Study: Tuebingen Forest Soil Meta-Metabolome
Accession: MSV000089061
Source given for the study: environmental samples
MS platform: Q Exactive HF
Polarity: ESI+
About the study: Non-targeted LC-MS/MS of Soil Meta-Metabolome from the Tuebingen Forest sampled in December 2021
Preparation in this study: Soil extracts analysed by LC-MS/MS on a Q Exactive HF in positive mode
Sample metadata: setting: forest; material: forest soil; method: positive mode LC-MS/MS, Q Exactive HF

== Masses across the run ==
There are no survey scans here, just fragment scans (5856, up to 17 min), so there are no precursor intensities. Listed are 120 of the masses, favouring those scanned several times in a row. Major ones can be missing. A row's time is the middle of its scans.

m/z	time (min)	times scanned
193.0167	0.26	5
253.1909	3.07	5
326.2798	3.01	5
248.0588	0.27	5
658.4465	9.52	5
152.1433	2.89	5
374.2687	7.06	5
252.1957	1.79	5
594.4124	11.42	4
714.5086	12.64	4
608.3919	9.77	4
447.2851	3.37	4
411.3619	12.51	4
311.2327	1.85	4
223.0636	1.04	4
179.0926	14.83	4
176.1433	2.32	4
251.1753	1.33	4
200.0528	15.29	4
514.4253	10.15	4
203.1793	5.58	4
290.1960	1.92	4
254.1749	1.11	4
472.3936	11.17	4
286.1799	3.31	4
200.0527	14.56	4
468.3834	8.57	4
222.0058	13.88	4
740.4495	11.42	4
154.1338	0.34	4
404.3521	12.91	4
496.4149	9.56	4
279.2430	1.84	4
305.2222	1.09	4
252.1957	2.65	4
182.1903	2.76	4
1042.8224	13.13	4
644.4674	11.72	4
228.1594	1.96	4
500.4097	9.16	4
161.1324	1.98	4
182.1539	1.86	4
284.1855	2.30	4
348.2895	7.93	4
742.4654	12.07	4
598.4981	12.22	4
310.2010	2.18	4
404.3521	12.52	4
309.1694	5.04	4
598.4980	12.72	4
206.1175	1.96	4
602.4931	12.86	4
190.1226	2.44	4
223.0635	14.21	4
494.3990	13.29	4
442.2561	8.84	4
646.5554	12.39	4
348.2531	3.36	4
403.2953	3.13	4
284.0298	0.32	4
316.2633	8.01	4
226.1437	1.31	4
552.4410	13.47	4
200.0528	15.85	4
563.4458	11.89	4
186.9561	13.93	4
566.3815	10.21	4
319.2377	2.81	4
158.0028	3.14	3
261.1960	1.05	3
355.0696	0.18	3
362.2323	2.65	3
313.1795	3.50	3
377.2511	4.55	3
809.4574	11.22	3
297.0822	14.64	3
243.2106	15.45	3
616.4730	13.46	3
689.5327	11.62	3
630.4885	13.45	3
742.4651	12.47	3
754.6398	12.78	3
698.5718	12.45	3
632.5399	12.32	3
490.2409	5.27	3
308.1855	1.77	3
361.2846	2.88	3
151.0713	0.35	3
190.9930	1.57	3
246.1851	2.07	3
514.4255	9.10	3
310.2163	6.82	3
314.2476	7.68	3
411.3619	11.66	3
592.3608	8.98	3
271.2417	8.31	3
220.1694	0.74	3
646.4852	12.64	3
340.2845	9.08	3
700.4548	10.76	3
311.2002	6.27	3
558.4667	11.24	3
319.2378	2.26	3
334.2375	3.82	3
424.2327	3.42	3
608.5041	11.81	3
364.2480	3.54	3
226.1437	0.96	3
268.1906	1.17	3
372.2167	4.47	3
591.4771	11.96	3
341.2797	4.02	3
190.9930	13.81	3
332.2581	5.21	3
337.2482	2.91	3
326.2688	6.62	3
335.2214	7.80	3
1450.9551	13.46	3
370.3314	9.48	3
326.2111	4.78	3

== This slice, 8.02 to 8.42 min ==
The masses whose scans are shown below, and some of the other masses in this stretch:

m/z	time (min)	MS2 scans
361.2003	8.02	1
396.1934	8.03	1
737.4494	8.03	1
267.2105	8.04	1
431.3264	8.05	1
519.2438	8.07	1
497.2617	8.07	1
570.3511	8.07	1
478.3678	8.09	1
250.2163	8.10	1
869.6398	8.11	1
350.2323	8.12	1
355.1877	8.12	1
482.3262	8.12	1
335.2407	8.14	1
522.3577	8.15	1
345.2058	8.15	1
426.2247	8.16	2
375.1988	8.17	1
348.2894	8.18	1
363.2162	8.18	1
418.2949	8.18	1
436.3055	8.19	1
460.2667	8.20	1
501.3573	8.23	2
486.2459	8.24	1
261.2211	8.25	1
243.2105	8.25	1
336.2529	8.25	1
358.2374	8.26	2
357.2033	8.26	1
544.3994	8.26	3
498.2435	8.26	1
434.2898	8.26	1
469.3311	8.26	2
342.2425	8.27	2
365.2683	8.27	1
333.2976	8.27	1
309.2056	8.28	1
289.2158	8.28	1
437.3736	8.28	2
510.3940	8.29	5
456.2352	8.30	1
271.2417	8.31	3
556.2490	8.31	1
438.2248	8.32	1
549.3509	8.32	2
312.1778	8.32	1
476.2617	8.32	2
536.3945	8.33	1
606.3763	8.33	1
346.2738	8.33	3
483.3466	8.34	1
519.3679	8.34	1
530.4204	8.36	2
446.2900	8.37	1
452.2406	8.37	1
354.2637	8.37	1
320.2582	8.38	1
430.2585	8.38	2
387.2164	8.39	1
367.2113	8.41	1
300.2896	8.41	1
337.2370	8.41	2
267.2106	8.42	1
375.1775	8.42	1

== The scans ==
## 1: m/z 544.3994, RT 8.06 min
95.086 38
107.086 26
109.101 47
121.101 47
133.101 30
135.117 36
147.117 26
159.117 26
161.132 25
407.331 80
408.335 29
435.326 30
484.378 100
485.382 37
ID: The ion is C33H54NO5+. Confidence 0.99.
Assigned peaks:
95.086 C7H11+
107.086 C8H11+
109.101 C8H13+
407.331 C29H43O+ (C4H11NO4 lost)
435.326 C30H43O2+
484.378 C31H50NO3+ (C2H4O2 lost)

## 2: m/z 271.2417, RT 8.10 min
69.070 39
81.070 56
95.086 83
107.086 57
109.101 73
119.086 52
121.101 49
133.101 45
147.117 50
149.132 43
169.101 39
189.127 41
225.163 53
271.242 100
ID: The ion is C20H31+. Confidence 1.00.
Assigned peaks:
69.070 C5H9+
81.070 C6H9+ (C14H22 lost)
95.086 C7H11+ (C13H20 lost)
107.086 C8H11+ (C12H20 lost)
109.101 C8H13+ (C12H18 lost)
119.086 C9H11+ (C11H20 lost)
271.242 C20H31+ (precursor)

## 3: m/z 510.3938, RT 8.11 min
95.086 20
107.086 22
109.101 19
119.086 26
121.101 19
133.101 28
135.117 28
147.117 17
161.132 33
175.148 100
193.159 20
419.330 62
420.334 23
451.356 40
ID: The ion is C33H52NO3+. Another ion of the same compound would help confirm this. Confidence 0.90.
Assigned peaks:
95.086 C7H11+
107.086 C8H11+
109.101 C8H13+
119.086 C9H11+
175.148 C13H19+
193.159 C13H21O+
419.330 C30H43O+ (C3H9NO2 lost)
451.356 C31H47O2+ (C2H5NO lost)

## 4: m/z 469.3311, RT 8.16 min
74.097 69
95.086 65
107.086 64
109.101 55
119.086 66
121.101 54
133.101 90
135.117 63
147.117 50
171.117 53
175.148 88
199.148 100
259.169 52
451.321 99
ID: The ion is C30H45O4+. Confidence 1.00.
Assigned peaks:
95.086 C7H11+
107.086 C8H11+
109.101 C8H13+
119.086 C9H11+
175.148 C13H19+
199.148 C15H19+
259.169 C17H23O2+
451.321 C30H43O3+ (H2O lost)

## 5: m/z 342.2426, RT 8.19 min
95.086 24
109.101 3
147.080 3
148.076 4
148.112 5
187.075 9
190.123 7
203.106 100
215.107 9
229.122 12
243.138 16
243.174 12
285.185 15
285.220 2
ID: The ion is C22H32NO2+. Confidence 1.00.
Assigned peaks:
95.086 C7H11+
148.076 C9H10NO+ (C13H22O lost)
148.112 C10H14N+ (C12H18O2 lost)
187.075 C12H11O2+ (C10H21N lost)
190.123 C12H16NO+ (C10H16O lost)
203.106 C13H15O2+ (C9H17N lost)
215.107 C14H15O2+ (C8H17N lost)
229.122 C15H17O2+ (C7H15N lost)
243.138 C16H19O2+ (C6H13N lost)
243.174 C17H23O+ (C5H9NO lost)
285.185 C19H25O2+ (C3H7N lost)

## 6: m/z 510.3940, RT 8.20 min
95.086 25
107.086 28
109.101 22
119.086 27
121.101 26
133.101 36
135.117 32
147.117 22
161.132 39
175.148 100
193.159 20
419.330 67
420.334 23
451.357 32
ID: Tentative composition C33H52NO3+. Another ion of the same compound would help confirm this. Confidence 0.87.
Assigned peaks:
95.086 C7H11+
107.086 C8H11+
109.101 C8H13+
119.086 C9H11+
175.148 C13H19+
193.159 C13H21O+
419.330 C30H43O+ (C3H9NO2 lost)
451.357 C31H47O2+ (C2H5NO lost)

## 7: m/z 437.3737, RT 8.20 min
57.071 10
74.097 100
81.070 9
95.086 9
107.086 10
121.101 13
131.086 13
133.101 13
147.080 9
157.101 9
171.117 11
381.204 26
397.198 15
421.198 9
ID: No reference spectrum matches. No confident formula. Fragments with one fitting formula: 107.086 C8H11+, 95.086 C7H11+, 81.070 C6H9+.

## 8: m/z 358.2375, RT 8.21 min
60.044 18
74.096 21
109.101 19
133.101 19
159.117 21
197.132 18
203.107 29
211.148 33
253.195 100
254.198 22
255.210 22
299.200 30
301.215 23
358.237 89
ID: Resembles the [M+CH3CN+H]+ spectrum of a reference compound (C=CC1(C)C=C2C(O)CC3C(C)(C(=O)O)CCCC3(C)C2CC1, m/z 360.2533); the precursor differs by -H2. 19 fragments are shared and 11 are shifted. That gives C20H28O3 ([M+CH3CN+H]+). The scaffold is a hypothesis.
Assigned peaks:
109.101 C8H13+
197.132 C15H17+ (C7H15NO3 lost)
203.107 C13H15O2+ (C9H17NO lost)
211.148 C16H19+ (C6H13NO3 lost)
253.195 C19H25+ (C3H7NO3 lost)
255.210 C19H27+ (C3H5NO3 lost)
299.200 C20H27O2+ (C2H5NO lost)
358.237 C22H32NO3+ (precursor)

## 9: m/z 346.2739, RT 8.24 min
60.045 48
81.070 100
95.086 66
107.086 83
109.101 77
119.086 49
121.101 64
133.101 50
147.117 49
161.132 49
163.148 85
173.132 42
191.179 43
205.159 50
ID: The ion is C22H36NO2+. Confidence 0.99. Likely class: Prenol lipids.
Assigned peaks:
60.045 C2H6NO+
81.070 C6H9+
95.086 C7H11+
107.086 C8H11+
109.101 C8H13+
119.086 C9H11+
163.148 C12H19+ (C10H17NO2 lost)
191.179 C14H23+ (C8H13NO2 lost)
205.159 C14H21O+ (C8H15NO lost)

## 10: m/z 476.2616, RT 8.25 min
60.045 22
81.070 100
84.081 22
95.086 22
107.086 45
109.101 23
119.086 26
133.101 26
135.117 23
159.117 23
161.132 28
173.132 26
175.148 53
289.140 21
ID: Tentative composition C24H39NNaO7+. Another ion of the same compound would help confirm this. Confidence 0.69.
Assigned peaks:
60.045 C2H6NO+
81.070 C6H9+
84.081 C5H10N+
95.086 C7H11+
107.086 C8H11+
109.101 C8H13+
119.086 C9H11+
175.148 C13H19+
289.140 C15H22NaO4+ (C9H17NO3 lost)

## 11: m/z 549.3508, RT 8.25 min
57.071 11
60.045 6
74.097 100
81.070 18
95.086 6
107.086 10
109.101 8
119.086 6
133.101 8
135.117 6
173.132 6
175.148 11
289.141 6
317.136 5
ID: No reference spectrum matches. No confident formula. Fragments with one fitting formula: 119.086 C9H11+, 109.101 C8H13+, 107.086 C8H11+, 95.086 C7H11+, 81.070 C6H9+, 74.097 C4H12N+.

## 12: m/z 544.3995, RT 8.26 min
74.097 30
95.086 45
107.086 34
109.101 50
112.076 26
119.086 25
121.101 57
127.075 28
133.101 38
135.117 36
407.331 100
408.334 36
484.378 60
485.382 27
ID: The ion is C33H54NO5+. Confidence 0.99.
Assigned peaks:
95.086 C7H11+
107.086 C8H11+
109.101 C8H13+
119.086 C9H11+
127.075 C7H11O2+
407.331 C29H43O+ (C4H11NO4 lost)
484.378 C31H50NO3+ (C2H4O2 lost)

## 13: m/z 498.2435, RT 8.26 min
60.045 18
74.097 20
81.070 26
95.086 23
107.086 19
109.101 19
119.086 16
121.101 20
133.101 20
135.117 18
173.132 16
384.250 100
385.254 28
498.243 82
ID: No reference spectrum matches. No confident formula. Fragments with one fitting formula: 119.086 C9H11+, 109.101 C8H13+, 107.086 C8H11+, 95.086 C7H11+, 81.070 C6H9+.

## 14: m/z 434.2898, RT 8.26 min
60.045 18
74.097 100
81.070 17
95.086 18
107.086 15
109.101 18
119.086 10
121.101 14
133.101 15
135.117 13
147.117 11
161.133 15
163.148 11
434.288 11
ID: Tentative composition C25H40NO5+. Confidence 0.66.
Assigned peaks:
60.045 C2H6NO+
74.097 C4H12N+
81.070 C6H9+
95.086 C7H11+
107.086 C8H11+
109.101 C8H13+
119.086 C9H11+
163.148 C12H19+
434.288 C25H40NO5+ (precursor)

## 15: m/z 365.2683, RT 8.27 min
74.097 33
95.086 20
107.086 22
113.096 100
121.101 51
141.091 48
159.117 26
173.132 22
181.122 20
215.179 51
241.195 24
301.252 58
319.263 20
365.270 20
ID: Ion C22H37O4+, likely [M+H]+ of C22H36O4; structure open. Confidence 0.88.
Assigned peaks:
95.086 C7H11+
107.086 C8H11+
113.096 C7H13O+
141.091 C8H13O2+
181.122 C11H17O2+ (C11H20O2 lost)
215.179 C16H23+ (C6H14O4 lost)
301.252 C21H33O+ (CH2O2 + H2O lost)
319.263 C21H35O2+ (CH2O2 lost)
365.270 C22H37O4+ (precursor)

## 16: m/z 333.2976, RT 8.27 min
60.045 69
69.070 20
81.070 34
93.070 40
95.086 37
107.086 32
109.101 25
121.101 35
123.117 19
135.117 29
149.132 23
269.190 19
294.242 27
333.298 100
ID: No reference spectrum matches. No confident formula. Fragments with one fitting formula: 109.101 C8H13+, 107.086 C8H11+, 95.086 C7H11+, 93.070 C7H9+, 81.070 C6H9+.

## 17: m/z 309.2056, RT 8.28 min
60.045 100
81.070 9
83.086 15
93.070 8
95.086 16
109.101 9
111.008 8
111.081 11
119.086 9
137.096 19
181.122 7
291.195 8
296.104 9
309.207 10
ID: The ion is C18H29O4+. Some main peaks are unassigned, so the spectrum may be mixed.

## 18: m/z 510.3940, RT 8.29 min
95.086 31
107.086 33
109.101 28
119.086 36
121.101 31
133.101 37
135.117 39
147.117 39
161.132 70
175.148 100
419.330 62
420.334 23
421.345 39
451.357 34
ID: The ion is C33H52NO3+. Another ion of the same compound would help confirm this. Confidence 0.93.
Assigned peaks:
95.086 C7H11+
107.086 C8H11+
109.101 C8H13+
119.086 C9H11+
175.148 C13H19+
419.330 C30H43O+ (C3H9NO2 lost)
451.357 C31H47O2+ (C2H5NO lost)

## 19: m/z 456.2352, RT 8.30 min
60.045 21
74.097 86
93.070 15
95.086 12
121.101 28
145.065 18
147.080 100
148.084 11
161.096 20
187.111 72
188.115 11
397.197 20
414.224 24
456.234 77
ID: Tentative composition C24H35NNaO6+. Another ion of the same compound would help confirm this. Confidence 0.71.
Assigned peaks:
60.045 C2H6NO+
74.097 C4H12N+
93.070 C7H9+
95.086 C7H11+
145.065 C10H9O+
147.080 C10H11O+
161.096 C11H13O+
187.111 C13H15O+
456.234 C24H35NNaO6+ (precursor)

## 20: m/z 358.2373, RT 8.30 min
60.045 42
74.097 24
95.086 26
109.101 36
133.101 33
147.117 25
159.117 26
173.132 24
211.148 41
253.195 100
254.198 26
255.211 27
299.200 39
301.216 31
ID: The ion is C22H32NO3+. Confidence 0.99. Likely class: Prenol lipids.
Assigned peaks:
60.045 C2H6NO+
74.097 C4H12N+
95.086 C7H11+
109.101 C8H13+
211.148 C16H19+ (C6H13NO3 lost)
253.195 C19H25+ (C3H7NO3 lost)
255.211 C19H27+ (C3H5NO3 lost)
299.200 C20H27O2+ (C2H5NO lost)
301.216 C20H29O2+ (C2H3NO lost)

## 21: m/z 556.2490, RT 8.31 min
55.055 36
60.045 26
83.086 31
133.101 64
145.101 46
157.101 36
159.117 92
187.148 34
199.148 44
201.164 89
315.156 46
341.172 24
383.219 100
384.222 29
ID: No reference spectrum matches. No confident formula. Fragments with one fitting formula: 83.086 C6H11+.

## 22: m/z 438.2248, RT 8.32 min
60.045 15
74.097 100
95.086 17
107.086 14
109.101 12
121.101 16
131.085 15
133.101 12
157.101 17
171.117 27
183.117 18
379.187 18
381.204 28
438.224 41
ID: The ion is C24H33NNaO5+. Another ion of the same compound would help confirm this. Confidence 0.91.
Assigned peaks:
60.045 C2H6NO+
74.097 C4H12N+
95.086 C7H11+
107.086 C8H11+
109.101 C8H13+
183.117 C14H15+
379.187 C22H28NaO4+ (C2H5NO lost)
381.204 C22H30NaO4+ (C2H3NO lost)
438.224 C24H33NNaO5+ (precursor)

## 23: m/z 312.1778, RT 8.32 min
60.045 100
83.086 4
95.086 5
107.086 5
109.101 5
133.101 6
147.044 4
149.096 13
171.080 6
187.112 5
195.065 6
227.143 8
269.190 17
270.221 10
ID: Tentative composition C12H22N7O3+. The call may need more than this one scan. Confidence 0.67.
Ranked candidates for C12H21N7O3 [M+H]+:
arginylhistidine, N=C(N)NCCCC(N)C(=O)NC(Cc1cnc[nH]1)C(=O)O, p=20%
histidylarginine, NC(N)=NCCCC(NC(=O)C(N)Cc1cnc[nH]1)C(=O)O, p=3%
other, p=77%
Assigned peaks:
60.045 C2H6NO+
95.086 C7H11+

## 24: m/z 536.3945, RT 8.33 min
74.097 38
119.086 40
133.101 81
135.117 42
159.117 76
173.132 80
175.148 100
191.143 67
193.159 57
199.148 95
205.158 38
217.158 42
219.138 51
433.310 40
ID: Tentative composition C31H54NO6+. Confidence 0.86.
Assigned peaks:
119.086 C9H11+
175.148 C13H19+
191.143 C13H19O+
193.159 C13H21O+
199.148 C15H19+
205.158 C14H21O+
217.158 C15H21O+
219.138 C14H19O2+
433.310 C30H41O2+

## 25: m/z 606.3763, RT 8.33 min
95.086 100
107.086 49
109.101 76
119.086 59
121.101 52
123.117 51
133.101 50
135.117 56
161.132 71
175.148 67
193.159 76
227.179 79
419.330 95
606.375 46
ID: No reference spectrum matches. Tentative formulas, best first: C30H57NO9P+, score 0.66. If right, neutral C30H56NO9P, [M+H]+. Assuming C30H57NO9P+: assigned ions: 227.179 C17H23+, 193.159 C13H21O+, 175.148 C13H19+, 119.086 C9H11+, 109.101 C8H13+, 107.086 C8H11+, 95.086 C7H11+.

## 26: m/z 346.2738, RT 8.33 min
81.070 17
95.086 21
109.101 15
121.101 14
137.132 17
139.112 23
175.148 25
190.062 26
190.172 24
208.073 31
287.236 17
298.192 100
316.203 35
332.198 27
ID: Tentative composition C22H36NO2+. Some main peaks are unassigned, so the spectrum may be mixed.

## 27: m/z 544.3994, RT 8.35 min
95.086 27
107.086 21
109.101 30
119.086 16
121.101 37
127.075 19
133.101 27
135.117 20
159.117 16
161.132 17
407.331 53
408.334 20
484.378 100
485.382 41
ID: The ion is C33H54NO5+. Confidence 0.99.
Assigned peaks:
95.086 C7H11+
107.086 C8H11+
109.101 C8H13+
119.086 C9H11+
127.075 C7H11O2+
407.331 C29H43O+ (C4H11NO4 lost)
484.378 C31H50NO3+ (C2H4O2 lost)

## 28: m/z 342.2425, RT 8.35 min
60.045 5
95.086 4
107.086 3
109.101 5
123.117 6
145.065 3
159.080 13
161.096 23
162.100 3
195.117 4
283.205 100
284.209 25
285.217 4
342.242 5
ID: The ion is C22H32NO2+. Confidence 0.99.
Assigned peaks:
60.045 C2H6NO+
95.086 C7H11+
109.101 C8H13+
159.080 C11H11O+ (C11H21NO lost)
161.096 C11H13O+ (C11H19NO lost)
195.117 C15H15+ (C7H17NO2 lost)
283.205 C20H27O+ (C2H5NO lost)
342.242 C22H32NO2+ (precursor)

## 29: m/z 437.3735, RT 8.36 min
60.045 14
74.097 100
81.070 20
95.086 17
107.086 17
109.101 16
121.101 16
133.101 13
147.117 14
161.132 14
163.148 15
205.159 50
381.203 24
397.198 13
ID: Tentative composition C26H49N2O3+. Another ion of the same compound would help confirm this. Confidence 0.81.
Assigned peaks:
60.045 C2H6NO+
74.097 C4H12N+
81.070 C6H9+
95.086 C7H11+
107.086 C8H11+
109.101 C8H13+
163.148 C12H19+
205.159 C14H21O+

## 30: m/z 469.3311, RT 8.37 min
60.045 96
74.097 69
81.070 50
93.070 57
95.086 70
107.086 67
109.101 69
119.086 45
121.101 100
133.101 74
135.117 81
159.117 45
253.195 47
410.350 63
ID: Ion C30H45O4+, likely [M+H]+ of C30H44O4; structure open. Confidence 0.84.
Ranked candidates for C30H44O4 [M+H]+:
CC1(C)CCC23CCC4(C)C5(C)CCC6C(C)(CCC(O)C6(C)C)C5=CC(=O)C4(OC2=O)C3C1, p=6%
CC1(C)CC2=C3C=CC4C5(C)CCC(O)C(C)(C)C5CCC4(C)C3(C)CC(O)C23CC1OC3=O, p=4%
Liquidambaric lactone, CC1(C)CCC23CCC4(C)C5(C)CCC6C(C)(C)C(=O)CCC6(C)C5C5OC5C4(OC2=O)C3C1, p=3%
other, p=87%
Assigned peaks:
81.070 C6H9+
93.070 C7H9+
95.086 C7H11+
107.086 C8H11+
109.101 C8H13+
119.086 C9H11+
253.195 C19H25+

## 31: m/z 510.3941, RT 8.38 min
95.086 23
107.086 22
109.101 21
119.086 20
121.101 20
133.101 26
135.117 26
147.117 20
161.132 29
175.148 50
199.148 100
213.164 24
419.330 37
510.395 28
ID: Tentative composition C33H52NO3+. Another ion of the same compound would help confirm this. Confidence 0.81.
Assigned peaks:
95.086 C7H11+
107.086 C8H11+
109.101 C8H13+
119.086 C9H11+
175.148 C13H19+
199.148 C15H19+
213.164 C16H21+
510.395 C33H52NO3+ (precursor)

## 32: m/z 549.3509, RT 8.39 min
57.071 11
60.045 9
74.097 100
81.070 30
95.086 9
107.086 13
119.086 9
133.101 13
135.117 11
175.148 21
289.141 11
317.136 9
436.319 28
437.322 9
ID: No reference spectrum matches. No confident formula. Fragments with one fitting formula: 119.086 C9H11+, 107.086 C8H11+, 95.086 C7H11+, 81.070 C6H9+, 74.097 C4H12N+.

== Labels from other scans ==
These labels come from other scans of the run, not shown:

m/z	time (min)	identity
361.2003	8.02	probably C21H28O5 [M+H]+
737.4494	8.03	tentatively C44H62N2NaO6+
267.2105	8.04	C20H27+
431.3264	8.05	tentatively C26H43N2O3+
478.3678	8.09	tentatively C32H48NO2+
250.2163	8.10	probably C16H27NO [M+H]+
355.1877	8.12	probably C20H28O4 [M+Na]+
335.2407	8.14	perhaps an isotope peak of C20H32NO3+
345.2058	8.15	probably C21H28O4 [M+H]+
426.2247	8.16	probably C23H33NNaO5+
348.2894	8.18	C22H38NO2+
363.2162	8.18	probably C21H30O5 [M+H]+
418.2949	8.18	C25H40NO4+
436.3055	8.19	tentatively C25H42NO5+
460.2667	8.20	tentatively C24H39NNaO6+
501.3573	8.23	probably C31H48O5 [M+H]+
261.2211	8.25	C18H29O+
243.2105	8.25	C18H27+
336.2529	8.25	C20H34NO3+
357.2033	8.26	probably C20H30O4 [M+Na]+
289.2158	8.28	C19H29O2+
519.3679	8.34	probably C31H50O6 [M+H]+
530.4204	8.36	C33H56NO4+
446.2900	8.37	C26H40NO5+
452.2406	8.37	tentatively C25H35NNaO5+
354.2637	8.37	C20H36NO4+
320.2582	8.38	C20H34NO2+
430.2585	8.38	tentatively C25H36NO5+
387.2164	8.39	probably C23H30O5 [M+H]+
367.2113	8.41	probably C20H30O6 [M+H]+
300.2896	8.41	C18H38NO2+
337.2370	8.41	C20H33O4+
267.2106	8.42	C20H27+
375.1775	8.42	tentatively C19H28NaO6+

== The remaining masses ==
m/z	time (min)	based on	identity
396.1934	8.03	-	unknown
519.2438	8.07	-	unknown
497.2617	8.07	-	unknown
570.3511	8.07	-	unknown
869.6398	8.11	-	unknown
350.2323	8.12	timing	probably [M+NH4]+ of the molecule that gives 355.1877 (C20H28O4)
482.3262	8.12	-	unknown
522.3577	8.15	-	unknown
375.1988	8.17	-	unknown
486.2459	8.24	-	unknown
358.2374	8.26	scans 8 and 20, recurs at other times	probably C20H28O3 [M+CH3CN+H]+ (perhaps background, or a peak's tail)
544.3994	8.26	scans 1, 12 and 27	C33H54NO5+
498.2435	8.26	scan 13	unknown
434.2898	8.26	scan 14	tentatively C25H40NO5+
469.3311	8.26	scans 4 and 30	probably C30H44O4 [M+H]+
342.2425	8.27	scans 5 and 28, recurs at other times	C22H32NO2+ (perhaps background, or a peak's tail)
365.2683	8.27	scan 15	probably C22H36O4 [M+H]+
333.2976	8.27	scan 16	unknown
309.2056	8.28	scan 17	probably C18H29O4+ (the spectrum may be mixed)
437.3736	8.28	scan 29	tentatively C26H49N2O3+
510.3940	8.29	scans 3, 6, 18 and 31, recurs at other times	probably C33H52NO3+ (perhaps background, or a peak's tail)
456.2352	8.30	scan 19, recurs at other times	tentatively C24H35NNaO6+ (perhaps background, or a peak's tail)
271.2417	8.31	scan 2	C20H31+
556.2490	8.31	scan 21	unknown
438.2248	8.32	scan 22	probably C24H33NNaO5+
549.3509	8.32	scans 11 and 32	unknown
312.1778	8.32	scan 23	tentatively C12H22N7O3+
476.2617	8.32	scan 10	tentatively C24H39NNaO7+
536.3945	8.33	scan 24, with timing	probably [M+NH4]+ of the molecule that gives 519.3679 (C31H50O6)
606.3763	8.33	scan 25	unknown
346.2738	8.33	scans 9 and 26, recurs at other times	C22H36NO2+ (perhaps background, or a peak's tail)
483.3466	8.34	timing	probably [M+H-2H2O]+ of the molecule that gives 519.3679 (C31H50O6)

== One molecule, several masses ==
- At 8.12 min, 2 masses probably come from one molecule, C20H28O4: 355.1877 [M+Na]+ and 350.2323 [M+NH4]+.
- At 8.34 min, 3 masses probably come from one molecule, C31H50O6: 519.3679 [M+H]+, 536.3945 [M+NH4]+ and 483.3466 [M+H-2H2O]+.